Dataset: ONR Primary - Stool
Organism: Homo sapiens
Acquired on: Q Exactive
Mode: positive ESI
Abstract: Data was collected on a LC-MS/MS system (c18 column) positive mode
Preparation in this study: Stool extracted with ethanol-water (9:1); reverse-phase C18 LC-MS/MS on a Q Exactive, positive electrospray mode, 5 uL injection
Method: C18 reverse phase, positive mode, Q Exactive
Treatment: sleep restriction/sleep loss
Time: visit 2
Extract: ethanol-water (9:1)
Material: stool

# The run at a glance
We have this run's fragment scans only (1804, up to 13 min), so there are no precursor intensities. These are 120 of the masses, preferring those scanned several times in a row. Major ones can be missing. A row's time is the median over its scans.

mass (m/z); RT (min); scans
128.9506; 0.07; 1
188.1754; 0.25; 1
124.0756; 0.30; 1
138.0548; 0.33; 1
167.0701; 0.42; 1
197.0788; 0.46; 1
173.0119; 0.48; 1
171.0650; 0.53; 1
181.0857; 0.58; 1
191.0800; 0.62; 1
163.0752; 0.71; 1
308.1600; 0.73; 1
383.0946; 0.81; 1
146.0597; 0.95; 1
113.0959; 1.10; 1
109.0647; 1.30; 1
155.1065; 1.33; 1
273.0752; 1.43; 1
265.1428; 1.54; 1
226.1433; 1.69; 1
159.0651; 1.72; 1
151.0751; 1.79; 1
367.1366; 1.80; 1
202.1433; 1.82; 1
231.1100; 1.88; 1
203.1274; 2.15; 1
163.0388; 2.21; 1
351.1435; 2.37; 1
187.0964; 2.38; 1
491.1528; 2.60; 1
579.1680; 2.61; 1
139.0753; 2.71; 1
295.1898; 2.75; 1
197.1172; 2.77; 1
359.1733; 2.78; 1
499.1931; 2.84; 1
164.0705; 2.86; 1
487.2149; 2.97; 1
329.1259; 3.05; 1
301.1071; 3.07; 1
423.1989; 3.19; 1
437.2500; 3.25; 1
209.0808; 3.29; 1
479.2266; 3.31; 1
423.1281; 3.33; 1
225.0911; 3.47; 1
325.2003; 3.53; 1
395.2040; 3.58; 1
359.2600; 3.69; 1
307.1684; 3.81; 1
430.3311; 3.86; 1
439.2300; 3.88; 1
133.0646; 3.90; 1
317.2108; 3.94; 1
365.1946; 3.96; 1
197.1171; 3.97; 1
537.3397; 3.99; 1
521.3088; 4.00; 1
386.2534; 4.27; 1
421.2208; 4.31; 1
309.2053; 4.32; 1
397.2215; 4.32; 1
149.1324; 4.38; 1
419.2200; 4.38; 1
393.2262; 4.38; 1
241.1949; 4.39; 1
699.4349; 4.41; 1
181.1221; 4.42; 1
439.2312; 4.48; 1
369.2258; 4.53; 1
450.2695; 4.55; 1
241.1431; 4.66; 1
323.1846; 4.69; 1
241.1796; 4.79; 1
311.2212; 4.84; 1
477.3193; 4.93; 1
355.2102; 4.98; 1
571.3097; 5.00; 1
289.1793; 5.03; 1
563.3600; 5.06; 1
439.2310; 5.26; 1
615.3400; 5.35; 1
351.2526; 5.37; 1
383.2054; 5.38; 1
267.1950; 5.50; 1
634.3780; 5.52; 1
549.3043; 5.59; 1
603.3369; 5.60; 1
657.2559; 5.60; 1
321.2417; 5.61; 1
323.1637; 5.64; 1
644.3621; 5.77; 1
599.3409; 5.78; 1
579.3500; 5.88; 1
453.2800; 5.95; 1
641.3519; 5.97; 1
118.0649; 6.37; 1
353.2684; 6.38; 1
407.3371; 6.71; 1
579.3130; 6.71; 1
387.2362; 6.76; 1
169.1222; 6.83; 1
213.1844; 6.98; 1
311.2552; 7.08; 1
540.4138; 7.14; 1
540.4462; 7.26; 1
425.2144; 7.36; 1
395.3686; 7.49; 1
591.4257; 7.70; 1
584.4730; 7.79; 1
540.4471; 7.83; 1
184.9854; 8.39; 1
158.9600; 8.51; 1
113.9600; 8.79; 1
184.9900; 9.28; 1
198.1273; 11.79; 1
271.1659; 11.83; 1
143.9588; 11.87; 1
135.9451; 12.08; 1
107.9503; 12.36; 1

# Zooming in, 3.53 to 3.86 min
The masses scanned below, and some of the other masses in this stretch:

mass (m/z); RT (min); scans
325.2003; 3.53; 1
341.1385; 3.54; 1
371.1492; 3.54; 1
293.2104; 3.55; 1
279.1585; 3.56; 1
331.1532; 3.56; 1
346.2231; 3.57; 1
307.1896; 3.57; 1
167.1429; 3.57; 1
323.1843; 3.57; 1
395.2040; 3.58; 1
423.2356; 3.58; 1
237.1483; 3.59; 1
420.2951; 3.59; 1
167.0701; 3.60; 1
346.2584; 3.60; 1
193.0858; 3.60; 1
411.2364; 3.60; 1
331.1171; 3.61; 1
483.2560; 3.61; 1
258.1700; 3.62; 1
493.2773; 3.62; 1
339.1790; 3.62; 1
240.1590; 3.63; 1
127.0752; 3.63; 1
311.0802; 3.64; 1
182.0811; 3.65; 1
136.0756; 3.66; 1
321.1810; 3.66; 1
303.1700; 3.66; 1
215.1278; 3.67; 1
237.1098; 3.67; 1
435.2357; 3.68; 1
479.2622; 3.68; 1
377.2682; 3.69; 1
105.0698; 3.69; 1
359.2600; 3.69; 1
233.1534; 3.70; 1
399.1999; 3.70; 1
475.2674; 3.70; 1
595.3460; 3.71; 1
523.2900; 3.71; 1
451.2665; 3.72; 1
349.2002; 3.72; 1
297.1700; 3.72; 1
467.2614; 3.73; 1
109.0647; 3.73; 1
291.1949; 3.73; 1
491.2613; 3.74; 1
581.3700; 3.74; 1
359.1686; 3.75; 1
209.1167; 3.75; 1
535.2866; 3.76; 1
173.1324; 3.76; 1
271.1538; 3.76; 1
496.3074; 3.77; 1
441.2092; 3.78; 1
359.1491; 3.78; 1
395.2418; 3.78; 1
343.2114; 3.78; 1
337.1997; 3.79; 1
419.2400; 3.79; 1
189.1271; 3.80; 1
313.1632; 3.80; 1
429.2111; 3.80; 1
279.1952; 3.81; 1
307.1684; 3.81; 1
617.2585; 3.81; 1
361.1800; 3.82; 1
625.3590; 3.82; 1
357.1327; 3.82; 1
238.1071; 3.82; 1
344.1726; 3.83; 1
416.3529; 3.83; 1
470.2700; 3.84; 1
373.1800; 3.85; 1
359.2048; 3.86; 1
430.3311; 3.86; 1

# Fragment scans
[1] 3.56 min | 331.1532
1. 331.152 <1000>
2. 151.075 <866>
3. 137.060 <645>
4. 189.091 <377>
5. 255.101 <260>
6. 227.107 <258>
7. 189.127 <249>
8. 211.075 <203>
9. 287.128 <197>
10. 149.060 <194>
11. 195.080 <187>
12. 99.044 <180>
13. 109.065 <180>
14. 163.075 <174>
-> The ion is C19H23O5+.
Peaks: m/z 99.044 C5H7O2+; m/z 109.065 C7H9O+; m/z 137.060 C8H9O2+; m/z 149.060 C9H9O2+; m/z 151.075 C9H11O2+; m/z 163.075 C10H11O2+; m/z 189.091 C12H13O2+; m/z 189.127 C13H17O+; m/z 195.080 C14H11O+; m/z 211.075 C14H11O2+; m/z 227.107 C15H15O2+; m/z 255.101 C16H15O3+; m/z 287.128 C17H19O4+; m/z 331.152 precursor

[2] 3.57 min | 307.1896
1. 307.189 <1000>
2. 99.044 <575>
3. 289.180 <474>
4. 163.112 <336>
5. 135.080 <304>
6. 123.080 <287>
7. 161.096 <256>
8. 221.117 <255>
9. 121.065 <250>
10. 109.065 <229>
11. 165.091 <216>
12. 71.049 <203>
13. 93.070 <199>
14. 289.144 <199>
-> The ion is C18H27O4+.
Peaks: m/z 71.049 C4H7O+; m/z 93.070 C7H9+; m/z 99.044 C5H7O2+; m/z 109.065 C7H9O+; m/z 121.065 C8H9O+; m/z 161.096 C11H13O+; m/z 163.112 C11H15O+; m/z 165.091 C10H13O2+; m/z 221.117 C13H17O3+; m/z 289.180 C18H25O3+; m/z 307.189 precursor

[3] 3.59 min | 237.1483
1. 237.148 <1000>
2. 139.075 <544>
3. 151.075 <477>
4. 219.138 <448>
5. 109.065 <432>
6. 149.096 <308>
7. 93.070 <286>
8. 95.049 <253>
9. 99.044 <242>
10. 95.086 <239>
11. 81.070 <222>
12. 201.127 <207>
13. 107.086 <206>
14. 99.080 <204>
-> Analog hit: 1,7,7-Trimethyl-1,2,3,3a,5a,6,7,8-Octahydrocyclopenta[c]pentalene-4-Carboxylic Acid | CC1CCC2C(C(=O)O)=CC3CC(C)(C)CC132 | [M+H]+ | delta +1.9793 | +O -CH2. (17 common, 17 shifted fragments) That gives C14H20O3 ([M+H]+). The scaffold is a hypothesis.
Peaks: m/z 81.070 C6H9+; m/z 93.070 C7H9+; m/z 95.049 C6H7O+; m/z 95.086 C7H11+; m/z 99.044 C5H7O2+; m/z 107.086 C8H11+; m/z 109.065 C7H9O+; m/z 139.075 C8H11O2+; m/z 149.096 C10H13O+; m/z 151.075 C9H11O2+; m/z 201.127 C14H17O+; m/z 219.138 C14H19O2+; m/z 237.148 precursor

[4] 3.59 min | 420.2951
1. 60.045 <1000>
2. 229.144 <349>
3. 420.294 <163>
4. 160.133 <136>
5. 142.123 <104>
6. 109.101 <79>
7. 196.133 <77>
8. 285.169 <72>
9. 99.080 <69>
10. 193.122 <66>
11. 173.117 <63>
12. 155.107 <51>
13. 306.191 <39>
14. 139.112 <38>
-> Level 4: C21H41NO7 | [M+H]+.
Peaks: m/z 60.045 C2H6NO+; m/z 99.080 C6H11O+; m/z 109.101 C8H13+; m/z 142.123 C8H16NO+; m/z 155.107 C9H15O2+; m/z 160.133 C8H18NO2+; m/z 173.117 C9H17O3+; m/z 193.122 C12H17O2+; m/z 196.133 C11H18NO2+; m/z 229.144 C12H21O4+; m/z 420.294 precursor

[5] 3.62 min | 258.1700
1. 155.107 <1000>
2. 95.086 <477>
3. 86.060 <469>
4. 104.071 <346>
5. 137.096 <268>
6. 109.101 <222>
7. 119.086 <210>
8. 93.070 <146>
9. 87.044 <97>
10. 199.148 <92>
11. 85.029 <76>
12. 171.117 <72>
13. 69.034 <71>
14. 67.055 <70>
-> C13H24NO4+; most likely C13H23NO4 as [M+H]+. No structure assigned.
Peaks: m/z 67.055 C5H7+; m/z 69.034 C4H5O+; m/z 85.029 C4H5O2+; m/z 86.060 C4H8NO+; m/z 87.044 C4H7O2+; m/z 93.070 C7H9+; m/z 95.086 C7H11+; m/z 104.071 C4H10NO2+; m/z 109.101 C8H13+; m/z 119.086 C9H11+; m/z 137.096 C9H13O+; m/z 155.107 C9H15O2+

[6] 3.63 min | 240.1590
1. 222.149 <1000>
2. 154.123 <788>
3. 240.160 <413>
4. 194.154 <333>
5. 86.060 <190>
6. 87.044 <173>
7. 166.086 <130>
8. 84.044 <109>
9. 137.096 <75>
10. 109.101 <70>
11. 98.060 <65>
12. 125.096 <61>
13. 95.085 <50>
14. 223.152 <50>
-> Comes out with scan 5, and together they fit one molecule, C13H23NO4, as [M+H]+ there and [M+H-H2O]+ here. So this ion is probably C13H22NO3+.
Peaks: m/z 84.044 C4H6NO+; m/z 86.060 C4H8NO+; m/z 87.044 C4H7O2+; m/z 95.085 C7H11+; m/z 98.060 C5H8NO+; m/z 109.101 C8H13+; m/z 137.096 C9H13O+; m/z 154.123 C9H16NO+; m/z 166.086 C9H12NO2+; m/z 194.154 C12H20NO+; m/z 222.149 C13H20NO2+; m/z 240.160 precursor

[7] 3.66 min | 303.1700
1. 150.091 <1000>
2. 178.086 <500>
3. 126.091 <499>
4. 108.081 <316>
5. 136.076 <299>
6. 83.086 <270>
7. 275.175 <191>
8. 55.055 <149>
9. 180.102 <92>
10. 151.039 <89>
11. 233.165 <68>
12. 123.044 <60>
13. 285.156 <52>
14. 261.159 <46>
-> The ion is C17H23N2O3+.
Peaks: m/z 55.055 C4H7+; m/z 83.086 C6H11+; m/z 108.081 C7H10N+; m/z 123.044 C7H7O2+; m/z 126.091 C7H12NO+; m/z 136.076 C8H10NO+; m/z 150.091 C9H12NO+; m/z 151.039 C8H7O3+; m/z 178.086 C10H12NO2+; m/z 180.102 C10H14NO2+; m/z 233.165 C14H21N2O+; m/z 275.175 C16H23N2O2+

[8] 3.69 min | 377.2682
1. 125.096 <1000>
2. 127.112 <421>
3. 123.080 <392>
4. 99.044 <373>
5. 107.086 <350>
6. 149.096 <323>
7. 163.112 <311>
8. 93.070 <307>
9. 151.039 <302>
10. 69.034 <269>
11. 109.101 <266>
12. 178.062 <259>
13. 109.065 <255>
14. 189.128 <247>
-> The ion is C23H37O4+. A better scan would help confirm this.
Peaks: m/z 69.034 C4H5O+; m/z 93.070 C7H9+; m/z 99.044 C5H7O2+; m/z 107.086 C8H11+; m/z 109.065 C7H9O+; m/z 109.101 C8H13+; m/z 127.112 C8H15O+; m/z 149.096 C10H13O+; m/z 151.039 C8H7O3+; m/z 163.112 C11H15O+; m/z 178.062 C10H10O3+•; m/z 189.128 C13H17O+

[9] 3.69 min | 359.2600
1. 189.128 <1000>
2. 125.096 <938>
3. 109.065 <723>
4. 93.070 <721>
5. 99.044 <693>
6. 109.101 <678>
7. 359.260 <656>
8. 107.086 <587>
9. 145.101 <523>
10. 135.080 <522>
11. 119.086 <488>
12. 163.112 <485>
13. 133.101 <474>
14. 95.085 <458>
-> Fragments with one fitting formula: 163.112 C11H15O+, 145.101 C11H13+, 133.101 C10H13+, 119.086 C9H11+, 109.101 C8H13+, 109.065 C7H9O+, 107.086 C8H11+, 99.044 C5H7O2+, 95.085 C7H11+, 93.070 C7H9+. No formula scored well. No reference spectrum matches.

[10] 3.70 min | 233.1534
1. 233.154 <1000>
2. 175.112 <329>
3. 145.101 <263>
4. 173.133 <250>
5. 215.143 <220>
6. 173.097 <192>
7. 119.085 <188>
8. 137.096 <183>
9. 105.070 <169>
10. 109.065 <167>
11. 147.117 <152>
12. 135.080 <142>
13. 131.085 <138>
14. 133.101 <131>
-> The ion is C15H21O2+.
Peaks: m/z 105.070 C8H9+; m/z 109.065 C7H9O+; m/z 119.085 C9H11+; m/z 131.085 C10H11+; m/z 133.101 C10H13+; m/z 137.096 C9H13O+; m/z 145.101 C11H13+; m/z 147.117 C11H15+; m/z 173.097 C12H13O+; m/z 173.133 C13H17+; m/z 175.112 C12H15O+; m/z 215.143 C15H19O+; m/z 233.154 precursor

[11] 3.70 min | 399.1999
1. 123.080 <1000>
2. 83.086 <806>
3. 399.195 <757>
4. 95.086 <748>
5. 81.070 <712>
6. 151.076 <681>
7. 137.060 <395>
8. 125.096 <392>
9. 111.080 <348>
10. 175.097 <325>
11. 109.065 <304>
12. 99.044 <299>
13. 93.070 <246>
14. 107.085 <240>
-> Fragments with one fitting formula: 151.076 C9H11O2+, 137.060 C8H9O2+, 111.080 C7H11O+, 109.065 C7H9O+, 107.085 C8H11+, 99.044 C5H7O2+, 95.086 C7H11+, 93.070 C7H9+, 83.086 C6H11+, 81.070 C6H9+. Candidate ion formulas, none certain: C20H31O8+ 0.33. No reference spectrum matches.

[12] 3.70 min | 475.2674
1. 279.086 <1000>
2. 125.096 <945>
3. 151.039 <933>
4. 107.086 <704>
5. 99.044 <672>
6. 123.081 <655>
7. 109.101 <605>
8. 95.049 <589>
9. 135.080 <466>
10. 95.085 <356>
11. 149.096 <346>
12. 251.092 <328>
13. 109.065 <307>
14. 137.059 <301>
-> Candidate ion formulas, none certain: C27H39O7+ 0.79. Assuming C27H39O7+: fragments: 279.086 C14H15O6+, 251.092 C13H15O5+, 151.039 C8H7O3+, 149.096 C10H13O+, 137.059 C8H9O2+, 109.101 C8H13+, 109.065 C7H9O+, 107.086 C8H11+, 99.044 C5H7O2+, 95.085 C7H11+, 95.049 C6H7O+. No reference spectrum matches.

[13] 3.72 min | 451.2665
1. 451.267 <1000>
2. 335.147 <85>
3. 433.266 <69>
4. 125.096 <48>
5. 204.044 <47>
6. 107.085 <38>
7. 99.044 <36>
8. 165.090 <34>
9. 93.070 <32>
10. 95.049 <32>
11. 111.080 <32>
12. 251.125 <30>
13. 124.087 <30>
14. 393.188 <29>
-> Fragments with one fitting formula: 124.087 C6H10N3+, 111.080 C7H11O+, 107.085 C8H11+, 99.044 C5H7O2+, 95.049 C6H7O+, 93.070 C7H9+. No formula scored well. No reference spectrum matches.

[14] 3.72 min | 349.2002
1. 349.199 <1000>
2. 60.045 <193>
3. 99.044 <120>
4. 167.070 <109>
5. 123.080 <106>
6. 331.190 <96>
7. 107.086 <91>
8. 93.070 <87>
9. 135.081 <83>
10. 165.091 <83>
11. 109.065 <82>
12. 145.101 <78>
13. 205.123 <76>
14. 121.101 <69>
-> The ion is C20H29O5+. A better scan would help confirm this.
Peaks: m/z 93.070 C7H9+; m/z 99.044 C5H7O2+; m/z 107.086 C8H11+; m/z 109.065 C7H9O+; m/z 145.101 C11H13+; m/z 165.091 C10H13O2+; m/z 167.070 C9H11O3+; m/z 205.123 C13H17O2+; m/z 331.190 C20H27O4+; m/z 349.199 precursor

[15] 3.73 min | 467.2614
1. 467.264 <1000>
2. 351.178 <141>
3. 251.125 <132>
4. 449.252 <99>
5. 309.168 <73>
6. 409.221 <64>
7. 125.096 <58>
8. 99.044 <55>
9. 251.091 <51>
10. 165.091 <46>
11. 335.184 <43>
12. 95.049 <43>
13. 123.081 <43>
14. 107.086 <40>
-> Ion formula probably C23H40NaO8+. A better scan would help confirm this.
Peaks: m/z 95.049 C6H7O+; m/z 99.044 C5H7O2+; m/z 107.086 C8H11+; m/z 165.091 C10H13O2+; m/z 251.091 C13H15O5+; m/z 251.125 C12H20NaO4+; m/z 309.168 C15H26NaO5+; m/z 351.178 C17H28NaO6+; m/z 409.221 C20H34NaO7+; m/z 449.252 C23H38NaO7+; m/z 467.264 precursor

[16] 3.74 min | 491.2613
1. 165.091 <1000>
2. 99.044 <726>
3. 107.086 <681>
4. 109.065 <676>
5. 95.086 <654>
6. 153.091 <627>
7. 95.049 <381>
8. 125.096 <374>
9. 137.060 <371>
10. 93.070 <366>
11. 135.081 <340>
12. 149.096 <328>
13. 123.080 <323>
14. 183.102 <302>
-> Fragments with one fitting formula: 165.091 C10H13O2+, 153.091 C9H13O2+, 149.096 C10H13O+, 137.060 C8H9O2+, 109.065 C7H9O+, 107.086 C8H11+, 99.044 C5H7O2+, 95.086 C7H11+, 95.049 C6H7O+, 93.070 C7H9+. No formula scored well. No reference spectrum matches.

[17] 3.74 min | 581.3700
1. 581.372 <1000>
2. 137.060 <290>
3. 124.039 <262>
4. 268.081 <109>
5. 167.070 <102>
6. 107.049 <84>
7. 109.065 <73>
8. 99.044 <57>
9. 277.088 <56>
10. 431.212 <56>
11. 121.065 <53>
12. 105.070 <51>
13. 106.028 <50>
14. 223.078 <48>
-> Fragments with one fitting formula: 167.070 C9H11O3+, 137.060 C8H9O2+, 124.039 C6H6NO2+, 121.065 C8H9O+, 109.065 C7H9O+, 107.049 C7H7O+, 105.070 C8H9+, 99.044 C5H7O2+. No formula scored well. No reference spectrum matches.

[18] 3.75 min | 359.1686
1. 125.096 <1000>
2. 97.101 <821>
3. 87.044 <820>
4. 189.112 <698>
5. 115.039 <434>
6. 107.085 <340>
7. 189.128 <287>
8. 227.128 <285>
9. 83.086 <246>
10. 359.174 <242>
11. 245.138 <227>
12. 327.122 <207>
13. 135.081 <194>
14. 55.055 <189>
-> Ion formula probably C17H27O8+.
Peaks: m/z 55.055 C4H7+; m/z 83.086 C6H11+; m/z 87.044 C4H7O2+; m/z 97.101 C7H13+; m/z 107.085 C8H11+; m/z 115.039 C5H7O3+; m/z 189.112 C9H17O4+; m/z 189.128 C13H17O+; m/z 227.128 C12H19O4+; m/z 245.138 C12H21O5+; m/z 359.174 precursor

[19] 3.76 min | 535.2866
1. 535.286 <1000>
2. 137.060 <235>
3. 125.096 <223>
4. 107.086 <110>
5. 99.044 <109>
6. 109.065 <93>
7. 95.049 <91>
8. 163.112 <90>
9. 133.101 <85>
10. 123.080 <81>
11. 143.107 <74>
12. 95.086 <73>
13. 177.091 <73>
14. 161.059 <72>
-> Fragments with one fitting formula: 163.112 C11H15O+, 143.107 C8H15O2+, 133.101 C10H13+, 109.065 C7H9O+, 107.086 C8H11+, 99.044 C5H7O2+, 95.086 C7H11+, 95.049 C6H7O+. Candidate ion formulas, none certain: C27H44NaO9+ 0.17. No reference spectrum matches.

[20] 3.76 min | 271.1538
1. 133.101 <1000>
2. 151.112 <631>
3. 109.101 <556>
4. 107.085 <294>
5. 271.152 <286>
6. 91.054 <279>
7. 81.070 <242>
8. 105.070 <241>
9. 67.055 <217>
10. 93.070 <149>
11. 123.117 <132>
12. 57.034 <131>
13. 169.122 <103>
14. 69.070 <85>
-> The ion is C14H23O5+.
Peaks: m/z 57.034 C3H5O+; m/z 67.055 C5H7+; m/z 69.070 C5H9+; m/z 81.070 C6H9+; m/z 91.054 C7H7+; m/z 93.070 C7H9+; m/z 105.070 C8H9+; m/z 107.085 C8H11+; m/z 109.101 C8H13+; m/z 123.117 C9H15+; m/z 133.101 C10H13+; m/z 151.112 C10H15O+; m/z 169.122 C10H17O2+; m/z 271.152 precursor

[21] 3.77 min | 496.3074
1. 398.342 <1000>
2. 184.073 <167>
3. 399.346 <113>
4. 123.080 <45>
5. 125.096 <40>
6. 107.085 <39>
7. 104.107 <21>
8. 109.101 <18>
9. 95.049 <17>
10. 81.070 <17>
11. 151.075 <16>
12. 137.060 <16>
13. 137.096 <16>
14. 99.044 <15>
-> Ion formula probably C27H46NO5S+.
Peaks: m/z 398.342 C27H44NO+

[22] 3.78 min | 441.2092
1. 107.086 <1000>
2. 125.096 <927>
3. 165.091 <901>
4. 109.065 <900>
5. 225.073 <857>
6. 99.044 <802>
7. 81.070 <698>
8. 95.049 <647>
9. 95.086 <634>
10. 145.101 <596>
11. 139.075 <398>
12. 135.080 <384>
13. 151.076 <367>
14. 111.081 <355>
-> Fragments with one fitting formula: 151.076 C9H11O2+, 145.101 C11H13+, 139.075 C8H11O2+, 111.081 C7H11O+, 109.065 C7H9O+, 107.086 C8H11+, 99.044 C5H7O2+, 95.086 C7H11+, 95.049 C6H7O+, 81.070 C6H9+. Candidate ion formulas, none certain: C26H33O4S+ 0.33; C20H34NaO9+ 0.33. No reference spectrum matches.

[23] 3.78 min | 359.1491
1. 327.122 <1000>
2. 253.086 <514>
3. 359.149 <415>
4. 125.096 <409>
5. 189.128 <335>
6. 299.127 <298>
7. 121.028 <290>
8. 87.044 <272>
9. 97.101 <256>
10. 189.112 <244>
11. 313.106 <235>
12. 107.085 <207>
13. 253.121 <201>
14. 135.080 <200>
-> Ion formula probably C20H23O6+.
Peaks: m/z 87.044 C4H7O2+; m/z 97.101 C7H13+; m/z 107.085 C8H11+; m/z 121.028 C7H5O2+; m/z 189.112 C9H17O4+; m/z 189.128 C13H17O+; m/z 253.086 C16H13O3+; m/z 299.127 C18H19O4+; m/z 313.106 C18H17O5+; m/z 327.122 C19H19O5+; m/z 359.149 precursor
Candidates for C20H22O6 [M+H]+, with the chance of each: pinoresinol, COc1cc(C2OCC3C(c4ccc(O)c(OC)c4)OCC23)ccc1O, p=0.08; Columbin, CC12CC(c3ccoc3)OC(=O)C1CCC1(C)C2C2C=CC1(O)C(=O)O2, p=0.05; not listed, p=0.87

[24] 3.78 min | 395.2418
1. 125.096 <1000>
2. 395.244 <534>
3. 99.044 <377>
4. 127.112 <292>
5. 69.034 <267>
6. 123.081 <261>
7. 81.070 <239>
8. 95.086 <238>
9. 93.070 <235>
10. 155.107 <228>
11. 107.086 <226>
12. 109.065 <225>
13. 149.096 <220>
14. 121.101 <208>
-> Ion formula probably C22H35O6+.
Peaks: m/z 69.034 C4H5O+; m/z 81.070 C6H9+; m/z 93.070 C7H9+; m/z 95.086 C7H11+; m/z 99.044 C5H7O2+; m/z 107.086 C8H11+; m/z 109.065 C7H9O+; m/z 127.112 C8H15O+; m/z 149.096 C10H13O+; m/z 155.107 C9H15O2+; m/z 395.244 precursor

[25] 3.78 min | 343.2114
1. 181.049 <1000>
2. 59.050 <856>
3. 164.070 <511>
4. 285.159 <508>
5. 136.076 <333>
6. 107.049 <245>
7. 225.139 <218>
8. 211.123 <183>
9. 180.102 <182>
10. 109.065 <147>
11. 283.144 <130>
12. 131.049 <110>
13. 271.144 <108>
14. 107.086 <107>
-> C18H31O6+; most likely C18H30O6 as [M+H]+. No structure assigned. A better scan would help confirm this.
Peaks: m/z 59.050 C3H7O+; m/z 107.049 C7H7O+; m/z 107.086 C8H11+; m/z 109.065 C7H9O+; m/z 131.049 C9H7O+; m/z 181.049 C9H9O4+

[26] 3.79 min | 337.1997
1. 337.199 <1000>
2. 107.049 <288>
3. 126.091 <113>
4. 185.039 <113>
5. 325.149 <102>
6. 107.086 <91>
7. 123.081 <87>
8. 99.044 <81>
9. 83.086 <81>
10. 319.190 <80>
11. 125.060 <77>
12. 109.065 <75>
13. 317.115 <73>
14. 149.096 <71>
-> Losses from the precursor: H2O to 319.190. Fragments with one fitting formula: 149.096 C10H13O+, 126.091 C7H12NO+, 125.060 C7H9O2+, 109.065 C7H9O+, 107.086 C8H11+, 107.049 C7H7O+, 99.044 C5H7O2+, 83.086 C6H11+. No formula scored well. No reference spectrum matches.

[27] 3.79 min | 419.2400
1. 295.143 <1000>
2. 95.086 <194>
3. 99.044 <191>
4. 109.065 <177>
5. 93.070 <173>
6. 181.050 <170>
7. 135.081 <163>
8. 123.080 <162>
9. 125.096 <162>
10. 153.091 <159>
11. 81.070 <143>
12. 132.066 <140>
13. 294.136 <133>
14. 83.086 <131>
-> Ion formula probably C22H36NaO6+. A better scan would help confirm this.
Peaks: m/z 81.070 C6H9+; m/z 83.086 C6H11+; m/z 93.070 C7H9+; m/z 95.086 C7H11+; m/z 99.044 C5H7O2+; m/z 109.065 C7H9O+; m/z 153.091 C9H13O2+; m/z 181.050 C9H9O4+

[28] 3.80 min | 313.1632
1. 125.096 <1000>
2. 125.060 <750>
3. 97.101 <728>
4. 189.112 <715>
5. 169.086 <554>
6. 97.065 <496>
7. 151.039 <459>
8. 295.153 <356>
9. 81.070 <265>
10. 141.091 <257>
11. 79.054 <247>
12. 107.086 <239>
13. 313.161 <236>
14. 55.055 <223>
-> C16H25O6+; most likely C16H24O6 as [M+H]+. No structure assigned.
Peaks: m/z 55.055 C4H7+; m/z 79.054 C6H7+; m/z 81.070 C6H9+; m/z 97.065 C6H9O+; m/z 97.101 C7H13+; m/z 107.086 C8H11+; m/z 125.060 C7H9O2+; m/z 141.091 C8H13O2+; m/z 151.039 C8H7O3+; m/z 169.086 C9H13O3+; m/z 189.112 C9H17O4+; m/z 295.153 C16H23O5+; m/z 313.161 precursor

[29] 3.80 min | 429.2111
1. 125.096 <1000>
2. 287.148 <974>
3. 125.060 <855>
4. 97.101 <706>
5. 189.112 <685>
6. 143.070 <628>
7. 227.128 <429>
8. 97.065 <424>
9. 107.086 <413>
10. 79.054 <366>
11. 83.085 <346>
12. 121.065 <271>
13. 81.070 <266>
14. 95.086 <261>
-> Formula only (level 4): C21H32O9, [M+H]+.
Peaks: m/z 79.054 C6H7+; m/z 81.070 C6H9+; m/z 83.085 C6H11+; m/z 95.086 C7H11+; m/z 97.065 C6H9O+; m/z 97.101 C7H13+; m/z 107.086 C8H11+; m/z 121.065 C8H9O+; m/z 125.060 C7H9O2+; m/z 143.070 C7H11O3+; m/z 189.112 C9H17O4+; m/z 227.128 C12H19O4+; m/z 287.148 C14H23O6+

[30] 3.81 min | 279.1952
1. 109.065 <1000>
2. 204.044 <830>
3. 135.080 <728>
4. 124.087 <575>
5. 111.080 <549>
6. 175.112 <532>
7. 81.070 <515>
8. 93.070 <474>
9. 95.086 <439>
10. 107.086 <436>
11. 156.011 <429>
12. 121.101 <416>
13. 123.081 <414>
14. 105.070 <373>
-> C17H27O3+; most likely C17H26O3 as [M+H]+. No structure assigned.
Peaks: m/z 81.070 C6H9+; m/z 93.070 C7H9+; m/z 95.086 C7H11+; m/z 105.070 C8H9+; m/z 107.086 C8H11+; m/z 109.065 C7H9O+; m/z 111.080 C7H11O+; m/z 175.112 C12H15O+

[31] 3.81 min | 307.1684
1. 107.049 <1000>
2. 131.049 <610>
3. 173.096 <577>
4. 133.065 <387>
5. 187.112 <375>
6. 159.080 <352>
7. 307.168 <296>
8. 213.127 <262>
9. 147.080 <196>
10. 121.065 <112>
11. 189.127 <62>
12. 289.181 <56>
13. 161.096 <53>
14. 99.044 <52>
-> The ion is C21H23O2+.
Peaks: m/z 99.044 C5H7O2+; m/z 107.049 C7H7O+; m/z 121.065 C8H9O+; m/z 131.049 C9H7O+; m/z 133.065 C9H9O+; m/z 147.080 C10H11O+; m/z 159.080 C11H11O+; m/z 161.096 C11H13O+; m/z 173.096 C12H13O+; m/z 187.112 C13H15O+; m/z 189.127 C13H17O+; m/z 213.127 C15H17O+; m/z 307.168 precursor

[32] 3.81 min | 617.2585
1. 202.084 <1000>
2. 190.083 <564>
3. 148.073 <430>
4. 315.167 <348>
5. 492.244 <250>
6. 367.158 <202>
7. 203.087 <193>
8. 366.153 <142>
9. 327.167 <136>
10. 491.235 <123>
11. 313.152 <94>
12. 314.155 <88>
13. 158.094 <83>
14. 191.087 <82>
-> Ion formula probably C30H42NaO12+. A better scan would help confirm this.
Peaks: m/z 367.158 C13H28NaO10+

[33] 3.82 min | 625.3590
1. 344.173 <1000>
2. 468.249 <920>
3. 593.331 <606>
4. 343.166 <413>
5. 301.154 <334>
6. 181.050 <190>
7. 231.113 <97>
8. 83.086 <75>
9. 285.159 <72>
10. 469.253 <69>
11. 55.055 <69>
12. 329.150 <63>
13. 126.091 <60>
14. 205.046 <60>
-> C34H49N4O7+; most likely C34H48N4O7 as [M+H]+. No structure assigned. Class: Tetrapyrroles and derivatives.
Peaks: m/z 55.055 C4H7+; m/z 83.086 C6H11+; m/z 126.091 C7H12NO+; m/z 181.050 C9H9O4+; m/z 205.046 C6H9N2O6+; m/z 231.113 C13H15N2O2+; m/z 301.154 C17H21N2O3+; m/z 329.150 C18H21N2O4+; m/z 343.166 C19H23N2O4+; m/z 344.173 C19H24N2O4+•; m/z 468.249 C26H34N3O5+

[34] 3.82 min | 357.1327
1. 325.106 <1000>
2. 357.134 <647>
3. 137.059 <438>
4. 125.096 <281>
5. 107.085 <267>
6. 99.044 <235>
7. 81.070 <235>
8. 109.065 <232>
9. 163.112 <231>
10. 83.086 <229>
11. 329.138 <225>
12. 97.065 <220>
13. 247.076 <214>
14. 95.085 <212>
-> Ion formula probably C20H21O6+.
Peaks: m/z 81.070 C6H9+; m/z 83.086 C6H11+; m/z 95.085 C7H11+; m/z 97.065 C6H9O+; m/z 99.044 C5H7O2+; m/z 107.085 C8H11+; m/z 109.065 C7H9O+; m/z 137.059 C8H9O2+; m/z 163.112 C11H15O+; m/z 247.076 C17H11O2+; m/z 325.106 C19H17O5+; m/z 329.138 C19H21O5+; m/z 357.134 precursor

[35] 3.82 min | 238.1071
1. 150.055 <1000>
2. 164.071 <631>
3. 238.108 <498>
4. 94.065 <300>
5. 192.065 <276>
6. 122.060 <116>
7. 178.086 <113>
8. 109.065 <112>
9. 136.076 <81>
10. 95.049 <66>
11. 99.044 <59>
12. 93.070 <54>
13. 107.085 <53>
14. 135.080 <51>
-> The ion is C12H16NO4+.
Peaks: m/z 93.070 C7H9+; m/z 94.065 C6H8N+; m/z 95.049 C6H7O+; m/z 99.044 C5H7O2+; m/z 107.085 C8H11+; m/z 109.065 C7H9O+; m/z 122.060 C7H8NO+; m/z 136.076 C8H10NO+; m/z 150.055 C8H8NO2+; m/z 164.071 C9H10NO2+; m/z 178.086 C10H12NO2+; m/z 192.065 C10H10NO3+; m/z 238.108 precursor

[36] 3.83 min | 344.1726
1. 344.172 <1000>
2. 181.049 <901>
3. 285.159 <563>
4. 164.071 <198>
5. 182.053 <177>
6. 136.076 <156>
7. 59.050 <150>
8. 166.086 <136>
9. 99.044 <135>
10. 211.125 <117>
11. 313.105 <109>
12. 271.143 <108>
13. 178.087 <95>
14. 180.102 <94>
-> Fragments with one fitting formula: 166.086 C9H12NO2+, 136.076 C8H10NO+, 99.044 C5H7O2+, 59.050 C3H7O+. Often a marker: 136.076 (tyrosine immonium); isomers are possible. Candidate ion formulas, none certain: C15H27N3O4P+ 0.10. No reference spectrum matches.

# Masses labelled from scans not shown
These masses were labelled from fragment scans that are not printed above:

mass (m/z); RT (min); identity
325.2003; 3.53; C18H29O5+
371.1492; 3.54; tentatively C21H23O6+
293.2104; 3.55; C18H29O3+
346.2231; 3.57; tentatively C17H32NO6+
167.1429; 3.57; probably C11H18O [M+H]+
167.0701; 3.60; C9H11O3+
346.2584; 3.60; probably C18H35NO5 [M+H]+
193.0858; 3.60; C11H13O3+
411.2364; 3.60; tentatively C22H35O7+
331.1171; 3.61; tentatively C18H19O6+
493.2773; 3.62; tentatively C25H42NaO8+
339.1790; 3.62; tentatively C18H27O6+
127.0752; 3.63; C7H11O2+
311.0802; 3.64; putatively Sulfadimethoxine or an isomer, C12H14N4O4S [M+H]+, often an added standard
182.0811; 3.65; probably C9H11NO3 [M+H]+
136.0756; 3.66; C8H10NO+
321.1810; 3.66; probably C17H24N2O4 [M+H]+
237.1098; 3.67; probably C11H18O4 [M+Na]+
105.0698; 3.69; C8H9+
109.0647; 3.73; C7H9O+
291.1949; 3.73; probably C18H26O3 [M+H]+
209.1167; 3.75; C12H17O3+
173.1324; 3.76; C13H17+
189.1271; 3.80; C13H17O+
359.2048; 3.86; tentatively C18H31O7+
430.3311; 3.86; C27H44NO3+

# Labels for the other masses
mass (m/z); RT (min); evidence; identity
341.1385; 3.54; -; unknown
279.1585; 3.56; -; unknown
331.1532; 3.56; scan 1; C19H23O5+
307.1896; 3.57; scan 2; C18H27O4+
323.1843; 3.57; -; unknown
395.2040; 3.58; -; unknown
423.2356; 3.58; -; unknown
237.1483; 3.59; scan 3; probably C14H20O3 [M+H]+
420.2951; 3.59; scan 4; probably C21H41NO7 [M+H]+
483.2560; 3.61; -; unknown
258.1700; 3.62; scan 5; probably C13H23NO4 [M+H]+
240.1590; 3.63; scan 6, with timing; probably [M+H-H2O]+ of the molecule that gives 258.1700 (C13H23NO4)
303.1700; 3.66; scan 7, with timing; probably [M+H-H2O]+ of the molecule that gives 321.1810 (C17H24N2O4)
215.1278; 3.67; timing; probably [M+H]+ of the molecule that gives 237.1098 (C11H18O4)
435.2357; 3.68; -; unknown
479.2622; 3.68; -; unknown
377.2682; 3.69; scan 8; probably C23H37O4+
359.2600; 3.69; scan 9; unknown
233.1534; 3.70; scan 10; C15H21O2+
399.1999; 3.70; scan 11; unknown
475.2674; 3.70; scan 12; unknown
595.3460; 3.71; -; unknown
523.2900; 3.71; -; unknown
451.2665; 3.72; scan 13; unknown
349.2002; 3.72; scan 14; probably C20H29O5+
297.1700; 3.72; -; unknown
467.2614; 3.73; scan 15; tentatively C23H40NaO8+
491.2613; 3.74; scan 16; unknown
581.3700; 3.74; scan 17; unknown
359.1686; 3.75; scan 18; tentatively C17H27O8+
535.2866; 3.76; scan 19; unknown
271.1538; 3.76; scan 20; C14H23O5+
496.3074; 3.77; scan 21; tentatively C27H46NO5S+
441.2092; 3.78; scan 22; unknown
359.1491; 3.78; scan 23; tentatively C20H23O6+
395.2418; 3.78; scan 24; tentatively C22H35O6+
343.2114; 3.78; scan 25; probably C18H30O6 [M+H]+
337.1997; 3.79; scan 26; unknown
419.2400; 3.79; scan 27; tentatively C22H36NaO6+
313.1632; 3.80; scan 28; probably C16H24O6 [M+H]+
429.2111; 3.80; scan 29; probably C21H32O9 [M+H]+
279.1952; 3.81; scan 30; probably C17H26O3 [M+H]+
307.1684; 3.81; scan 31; C21H23O2+
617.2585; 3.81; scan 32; tentatively C30H42NaO12+
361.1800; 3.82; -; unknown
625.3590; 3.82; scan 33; probably C34H48N4O7 [M+H]+
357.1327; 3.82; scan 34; tentatively C20H21O6+
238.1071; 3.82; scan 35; C12H16NO4+
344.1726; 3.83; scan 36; unknown
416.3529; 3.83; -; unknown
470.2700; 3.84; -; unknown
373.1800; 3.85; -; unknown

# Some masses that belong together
- At 3.62 min, 2 masses probably come from one molecule, C13H23NO4: 258.1700 [M+H]+ and 240.1590 [M+H-H2O]+.
- At 3.66 min, 2 masses probably come from one molecule, C17H24N2O4: 321.1810 [M+H]+ and 303.1700 [M+H-H2O]+.
- At 3.67 min, 2 masses probably come from one molecule, C11H18O4: 237.1098 [M+Na]+ and 215.1278 [M+H]+.